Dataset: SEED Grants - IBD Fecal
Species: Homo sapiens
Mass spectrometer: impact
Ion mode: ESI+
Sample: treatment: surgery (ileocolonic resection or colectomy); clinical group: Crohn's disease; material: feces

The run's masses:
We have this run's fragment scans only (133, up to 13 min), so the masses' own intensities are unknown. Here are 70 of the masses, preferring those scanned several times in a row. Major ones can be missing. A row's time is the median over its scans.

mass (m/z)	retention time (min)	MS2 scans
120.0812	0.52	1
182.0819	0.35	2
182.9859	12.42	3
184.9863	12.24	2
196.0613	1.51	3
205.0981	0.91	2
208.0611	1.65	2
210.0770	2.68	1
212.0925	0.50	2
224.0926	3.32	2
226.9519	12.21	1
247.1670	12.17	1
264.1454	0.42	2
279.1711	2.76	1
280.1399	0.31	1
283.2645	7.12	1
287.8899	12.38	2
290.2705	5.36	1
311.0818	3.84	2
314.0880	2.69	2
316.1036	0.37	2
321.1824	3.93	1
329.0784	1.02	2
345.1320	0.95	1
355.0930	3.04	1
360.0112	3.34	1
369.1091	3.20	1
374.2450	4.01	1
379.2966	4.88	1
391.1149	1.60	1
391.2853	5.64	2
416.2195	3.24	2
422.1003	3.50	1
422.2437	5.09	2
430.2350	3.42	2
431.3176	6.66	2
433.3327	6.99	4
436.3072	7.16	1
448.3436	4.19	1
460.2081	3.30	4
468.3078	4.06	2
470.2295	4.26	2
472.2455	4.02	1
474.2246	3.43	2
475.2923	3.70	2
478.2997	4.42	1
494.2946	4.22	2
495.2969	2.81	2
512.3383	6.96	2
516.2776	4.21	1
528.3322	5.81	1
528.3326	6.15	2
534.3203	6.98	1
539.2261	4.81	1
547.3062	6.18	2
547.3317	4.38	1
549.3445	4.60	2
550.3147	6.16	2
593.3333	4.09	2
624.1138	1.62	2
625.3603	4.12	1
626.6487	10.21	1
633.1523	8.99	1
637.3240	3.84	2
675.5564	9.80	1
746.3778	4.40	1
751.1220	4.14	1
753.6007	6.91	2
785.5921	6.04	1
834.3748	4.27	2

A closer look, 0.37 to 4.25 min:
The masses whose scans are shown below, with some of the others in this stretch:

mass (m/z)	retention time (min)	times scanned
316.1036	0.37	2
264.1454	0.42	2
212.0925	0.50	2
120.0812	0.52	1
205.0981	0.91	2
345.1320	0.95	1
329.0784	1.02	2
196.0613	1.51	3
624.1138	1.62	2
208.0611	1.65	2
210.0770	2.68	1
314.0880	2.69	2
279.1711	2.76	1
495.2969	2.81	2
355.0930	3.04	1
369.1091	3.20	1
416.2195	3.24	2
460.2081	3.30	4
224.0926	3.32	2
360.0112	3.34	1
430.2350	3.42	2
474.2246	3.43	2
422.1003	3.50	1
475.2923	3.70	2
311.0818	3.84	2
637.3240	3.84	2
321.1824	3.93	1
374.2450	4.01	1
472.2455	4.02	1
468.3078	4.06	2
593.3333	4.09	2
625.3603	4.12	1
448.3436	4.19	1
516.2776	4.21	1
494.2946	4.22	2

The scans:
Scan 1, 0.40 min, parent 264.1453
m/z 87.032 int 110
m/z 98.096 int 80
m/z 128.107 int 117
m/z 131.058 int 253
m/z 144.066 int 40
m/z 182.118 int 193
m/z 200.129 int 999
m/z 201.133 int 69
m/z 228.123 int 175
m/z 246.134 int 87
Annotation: Likely formula C11H21NO6 ([M+H]+, ion C11H22NO6+).

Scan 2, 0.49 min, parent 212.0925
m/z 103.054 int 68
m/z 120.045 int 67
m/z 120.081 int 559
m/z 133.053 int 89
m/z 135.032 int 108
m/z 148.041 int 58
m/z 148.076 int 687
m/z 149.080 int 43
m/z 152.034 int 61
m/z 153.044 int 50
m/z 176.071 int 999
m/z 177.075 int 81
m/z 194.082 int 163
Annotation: Likely formula C10H13NO4 ([M+H]+, ion C10H14NO4+). Class: Benzene and substituted derivatives.
Peak formulas, by exact mass: 103.054 = C8H7+; 120.045 = C7H6NO+; 120.081 = C8H10N+; 148.076 = C9H10NO+; 152.034 = C7H6NO3+; 176.071 = C10H10NO2+; 194.082 = C10H12NO3+
Structure candidates for C10H13NO4 [M+H]+, most likely first: CC(O)CNc1cc(C(=O)O)ccc1O, p=17%; CC(O)CNc1c(O)cccc1C(=O)O, p=10%; CC(O)CNc1ccc(O)c(C(=O)O)c1 (in silico), p=7%; something else, p=66%

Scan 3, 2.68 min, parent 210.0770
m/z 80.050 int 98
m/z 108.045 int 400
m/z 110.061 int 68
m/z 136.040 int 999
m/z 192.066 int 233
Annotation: Likely 2-hydroxy-5-(propanoylamino)benzoic acid, CCC(=O)Nc1ccc(O)c(C(=O)O)c1 (C10H11NO4, [M+H]+).
Peak formulas, by exact mass: 80.050 = C5H6N+; 108.045 = C6H6NO+; 136.040 = C7H6NO2+; 192.066 = C10H10NO3+
Structure candidates for C10H11NO4 [M+H]+, most likely first: 2-hydroxy-5-(propanoylamino)benzoic acid, CCC(=O)Nc1ccc(O)c(C(=O)O)c1, p=79%; something else, p=21%

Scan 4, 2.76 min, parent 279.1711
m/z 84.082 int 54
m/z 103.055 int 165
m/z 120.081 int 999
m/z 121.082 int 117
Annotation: Tentatively 2-[[(2S)-2-amino-3-phenylpropanoyl]amino]hexanoic acid, CCCCC(NC(=O)C(N)Cc1ccccc1)C(=O)O or a related isomer (C15H22N2O3, [M+H]+). Class: Carboxylic acids and derivatives.
Peak formulas, by exact mass: 103.055 = C8H7+; 120.081 = C8H10N+

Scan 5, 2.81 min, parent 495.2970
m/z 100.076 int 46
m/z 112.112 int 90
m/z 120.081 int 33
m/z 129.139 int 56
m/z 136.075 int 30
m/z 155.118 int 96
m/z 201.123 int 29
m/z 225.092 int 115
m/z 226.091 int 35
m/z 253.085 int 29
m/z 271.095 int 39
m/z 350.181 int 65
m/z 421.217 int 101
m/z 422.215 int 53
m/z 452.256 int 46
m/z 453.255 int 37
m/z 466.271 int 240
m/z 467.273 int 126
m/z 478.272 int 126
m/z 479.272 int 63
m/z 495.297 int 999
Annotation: Likely formula C28H38N4O4 ([M+H]+, ion C28H39N4O4+).
Peak formulas, by exact mass: 100.076 = C5H10NO+; 112.112 = C7H14N+; 120.081 = C8H10N+; 129.139 = C7H17N2+; 136.075 = C8H10NO+; 155.118 = C8H15N2O+; 201.123 = C9H17N2O3+; 225.092 = C15H13O2+; 253.085 = C16H13O3+; 452.256 = C26H34N3O4+; 466.271 = C27H36N3O4+; 478.272 = C28H36N3O4+; 495.297 = precursor
Structure candidates for C28H38N4O4 [M+H]+, most likely first: O=C1CC2NCCCNCCCCN(CCCN1)C(=O)CCc1ccc(O)c(c1)Oc1ccc2cc1 (in silico), p=8%; O=C1CC2NCCCNCCCCN(CCCN1)C(=O)C(Cc1ccc(O)cc1)c1cc2ccc1O (in silico), p=3%; something else, p=89%

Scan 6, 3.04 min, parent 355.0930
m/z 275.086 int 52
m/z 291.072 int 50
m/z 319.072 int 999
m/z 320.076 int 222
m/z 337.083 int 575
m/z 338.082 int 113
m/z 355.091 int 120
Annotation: Likely formula C18H14N2O6 ([M+H]+, ion C18H15N2O6+).
Peak formulas, by exact mass: 319.072 = C18H11N2O4+; 337.083 = C18H13N2O5+; 355.091 = precursor
Structure candidates for C18H14N2O6 [M+H]+, most likely first: pyrazolofluostatin B, CC1(O)c2[nH]nc3c(O)c4c(c(c23)C(O)C1O)C(=O)c1cccc(O)c1-4, p=18%; something else, p=82%

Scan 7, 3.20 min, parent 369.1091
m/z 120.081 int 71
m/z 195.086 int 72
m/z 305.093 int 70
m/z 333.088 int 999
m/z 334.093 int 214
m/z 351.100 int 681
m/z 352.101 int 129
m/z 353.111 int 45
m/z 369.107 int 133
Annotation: Likely formula C19H16N2O6 ([M+H]+, ion C19H17N2O6+).

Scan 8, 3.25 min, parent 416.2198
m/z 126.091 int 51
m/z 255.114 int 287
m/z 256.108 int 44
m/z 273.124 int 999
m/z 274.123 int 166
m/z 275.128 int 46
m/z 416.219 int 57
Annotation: Ion formula probably C22H30N3O5+.
Peak formulas, by exact mass: 126.091 = C7H12NO+; 255.114 = C15H15N2O2+; 256.108 = C14H14N3O2+; 273.124 = C15H17N2O3+; 274.123 = C19H16NO+; 416.219 = precursor

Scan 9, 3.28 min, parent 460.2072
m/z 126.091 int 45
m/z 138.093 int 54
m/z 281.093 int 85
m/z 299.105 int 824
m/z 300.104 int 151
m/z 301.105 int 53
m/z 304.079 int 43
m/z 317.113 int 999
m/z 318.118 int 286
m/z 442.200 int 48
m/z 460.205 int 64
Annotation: Ion formula probably C23H30N3O7+.
Peak formulas, by exact mass: 126.091 = C7H12NO+; 299.105 = C21H15O2+; 300.104 = C20H14NO2+; 304.079 = C15H14NO6+; 317.113 = C16H17N2O5+; 442.200 = C23H28N3O6+; 460.205 = precursor

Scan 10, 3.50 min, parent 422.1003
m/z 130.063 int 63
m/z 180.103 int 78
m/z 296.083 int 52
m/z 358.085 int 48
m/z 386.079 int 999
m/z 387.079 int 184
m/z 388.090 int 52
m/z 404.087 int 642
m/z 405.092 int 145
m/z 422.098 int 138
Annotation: Ion formula probably C21H16N3O7+.
Peak formulas, by exact mass: 296.083 = C19H10N3O+; 386.079 = C21H12N3O5+; 404.087 = C21H14N3O6+; 422.098 = precursor

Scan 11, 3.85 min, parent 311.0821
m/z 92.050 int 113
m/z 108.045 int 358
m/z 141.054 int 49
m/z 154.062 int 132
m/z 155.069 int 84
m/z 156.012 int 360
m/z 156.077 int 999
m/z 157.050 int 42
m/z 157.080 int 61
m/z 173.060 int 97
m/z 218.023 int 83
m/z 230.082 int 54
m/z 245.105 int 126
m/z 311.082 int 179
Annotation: Likely Sulfadimethoxine, COc1cc(NS(=O)(=O)c2ccc(N)cc2)nc(OC)n1 (C12H14N4O4S, [M+H]+). Class: Benzene and substituted derivatives.
Peak formulas, by exact mass: 92.050 = C6H6N+ (*c1ccc(N)cc1); 108.045 = C6H6NO+; 141.054 = C7H9O3+; 155.069 = C8H11O3+; 156.012 = C6H6NO2S+ (*S(=O)(=O)c1ccc(N)cc1); 218.023 = C6H8N3O4S+ (*S(=O)(=O)Nc1cc(OC)nc(OC)n1); 245.105 = C12H13N4O2+; 311.082 = precursor
Structure candidates for C12H14N4O4S [M+H]+, most likely first: Sulfadimethoxine, COc1cc(NS(=O)(=O)c2ccc(N)cc2)nc(OC)n1, p=79%; sulphamoprine, COc1cc(OC)nc(NS(=O)(=O)c2ccc(N)cc2)n1, p=9%; Sulfadoxine, COc1ncnc(NS(=O)(=O)c2ccc(N)cc2)c1OC, p=5%; something else, p=7%

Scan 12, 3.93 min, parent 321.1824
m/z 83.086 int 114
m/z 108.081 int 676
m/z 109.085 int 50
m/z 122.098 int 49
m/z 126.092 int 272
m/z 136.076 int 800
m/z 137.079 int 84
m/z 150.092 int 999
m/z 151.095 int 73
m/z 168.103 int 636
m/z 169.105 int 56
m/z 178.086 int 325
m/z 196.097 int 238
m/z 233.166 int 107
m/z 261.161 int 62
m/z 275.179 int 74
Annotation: Likely formula C17H24N2O4 ([M+H]+, ion C17H25N2O4+). This scan alone may not settle the call.
Peak formulas, by exact mass: 83.086 = C6H11+; 108.081 = C7H10N+; 126.092 = C7H12NO+; 136.076 = C8H10NO+; 150.092 = C9H12NO+; 178.086 = C10H12NO2+; 196.097 = C10H14NO3+; 233.166 = C14H21N2O+; 261.161 = C15H21N2O2+

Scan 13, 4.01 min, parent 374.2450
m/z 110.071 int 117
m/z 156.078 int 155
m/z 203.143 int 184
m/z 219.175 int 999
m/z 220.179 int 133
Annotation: Likely formula C21H31N3O3 ([M+H]+, ion C21H32N3O3+). Class: Carboxylic acids and derivatives.
Peak formulas, by exact mass: 110.071 = C5H8N3+; 203.143 = C14H19O+; 219.175 = C15H23O+
Structure candidates for C21H31N3O3 [M+H]+, most likely first: CC(C)(C)c1cc(CNC(Cc2cnc[nH]2)C(=O)O)cc(C(C)(C)C)c1O (in silico), p=20%; something else, p=80%

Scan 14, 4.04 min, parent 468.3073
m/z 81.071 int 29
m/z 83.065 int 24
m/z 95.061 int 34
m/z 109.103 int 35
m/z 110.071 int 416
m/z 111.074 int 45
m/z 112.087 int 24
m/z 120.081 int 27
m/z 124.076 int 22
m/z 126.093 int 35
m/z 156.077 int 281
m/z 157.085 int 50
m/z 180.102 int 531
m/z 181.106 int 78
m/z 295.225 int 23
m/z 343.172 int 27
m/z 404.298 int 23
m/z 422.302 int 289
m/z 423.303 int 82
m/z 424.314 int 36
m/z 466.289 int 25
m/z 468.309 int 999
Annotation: Ion formula probably C24H42N3O6+.
Peak formulas, by exact mass: 95.061 = C5H7N2+; 110.071 = C5H8N3+; 112.087 = C5H10N3+; 120.081 = C8H10N+; 124.076 = C7H10NO+; 157.085 = C8H13O3+; 180.102 = C10H14NO2+; 295.225 = C18H31O3+; 422.302 = C23H40N3O4+; 424.314 = C23H42N3O4+; 468.309 = precursor

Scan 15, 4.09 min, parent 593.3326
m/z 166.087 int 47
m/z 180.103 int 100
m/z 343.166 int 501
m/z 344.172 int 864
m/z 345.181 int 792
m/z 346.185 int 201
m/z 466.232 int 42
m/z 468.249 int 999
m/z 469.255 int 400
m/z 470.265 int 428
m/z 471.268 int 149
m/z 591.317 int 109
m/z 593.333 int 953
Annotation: Likely formula C33H44N4O6 ([M+H]+, ion C33H45N4O6+). Class: Tetrapyrroles and derivatives.
Peak formulas, by exact mass: 180.103 = C10H14NO2+; 466.232 = C26H32N3O5+; 593.333 = precursor
Structure candidates for C33H44N4O6 [M+H]+, most likely first: CCC1=C(C)C(=O)NC1CC1=NC(=Cc2[nH]c(CC3NC(=O)C(CC)C3C)c(C)c2CCC(=O)O)C(CCC(=O)O)=C1C (in silico), p=12%; CCC=C(C)C(Cc1[nH]c(C=C2N=C(CC3NC(=O)C(C)=C3CC)C(C)=C2CCC(=O)O)c(CCC(=O)O)c1C)NC=O, p=4%; something else, p=84%

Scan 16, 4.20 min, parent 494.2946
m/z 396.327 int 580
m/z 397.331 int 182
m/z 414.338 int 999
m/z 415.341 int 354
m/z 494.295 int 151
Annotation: Likely formula C27H43NO5S ([M+H]+, ion C27H44NO5S+).
Peak formulas, by exact mass: 396.327 = C27H42NO+; 414.338 = C27H44NO2+; 494.295 = precursor

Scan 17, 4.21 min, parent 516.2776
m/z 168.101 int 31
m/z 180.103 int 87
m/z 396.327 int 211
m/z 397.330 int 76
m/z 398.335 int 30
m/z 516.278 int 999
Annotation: Appears at about the same time as scan 16, and together they fit one molecule, C27H43NO5S, as [M+H]+ there and [M+Na]+ here. That would make the ion C27H43NNaO5S+.

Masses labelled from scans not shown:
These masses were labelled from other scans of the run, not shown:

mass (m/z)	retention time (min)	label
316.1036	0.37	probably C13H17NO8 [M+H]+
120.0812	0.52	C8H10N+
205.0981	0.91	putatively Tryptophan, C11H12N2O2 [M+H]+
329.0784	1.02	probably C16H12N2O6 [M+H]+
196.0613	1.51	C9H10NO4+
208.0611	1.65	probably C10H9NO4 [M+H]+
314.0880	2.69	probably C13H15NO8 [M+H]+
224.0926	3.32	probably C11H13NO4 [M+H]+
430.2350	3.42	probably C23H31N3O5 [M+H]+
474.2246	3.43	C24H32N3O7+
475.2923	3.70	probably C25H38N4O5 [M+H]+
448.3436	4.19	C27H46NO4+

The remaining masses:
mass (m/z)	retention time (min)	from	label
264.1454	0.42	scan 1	probably C11H21NO6 [M+H]+
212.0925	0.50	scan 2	probably C10H13NO4 [M+H]+
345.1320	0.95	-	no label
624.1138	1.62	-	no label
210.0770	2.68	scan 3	likely 2-hydroxy-5-(propanoylamino)benzoic acid, C10H11NO4 [M+H]+
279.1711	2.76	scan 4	tentatively 2-[[(2S)-2-amino-3-phenylpropanoyl]amino]hexanoic acid or an isomer, C15H22N2O3 [M+H]+
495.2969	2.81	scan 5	probably C28H38N4O4 [M+H]+
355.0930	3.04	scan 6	probably C18H14N2O6 [M+H]+
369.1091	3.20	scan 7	probably C19H16N2O6 [M+H]+
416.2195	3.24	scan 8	tentatively C22H30N3O5+
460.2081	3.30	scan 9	tentatively C23H30N3O7+
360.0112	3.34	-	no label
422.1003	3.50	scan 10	tentatively C21H16N3O7+
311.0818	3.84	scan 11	likely Sulfadimethoxine, C12H14N4O4S [M+H]+, often an added standard
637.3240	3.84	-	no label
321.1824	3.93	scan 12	probably C17H24N2O4 [M+H]+
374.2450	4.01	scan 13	probably C21H31N3O3 [M+H]+
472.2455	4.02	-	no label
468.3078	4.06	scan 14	tentatively C24H42N3O6+
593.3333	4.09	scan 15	probably C33H44N4O6 [M+H]+
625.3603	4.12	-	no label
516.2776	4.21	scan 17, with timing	probably [M+Na]+ of the molecule that gives 494.2946 (C27H43NO5S)
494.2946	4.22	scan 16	probably C27H43NO5S [M+H]+

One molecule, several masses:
- At 4.22 min, 2 masses probably come from one molecule, C27H43NO5S: 494.2946 [M+H]+ and 516.2776 [M+Na]+.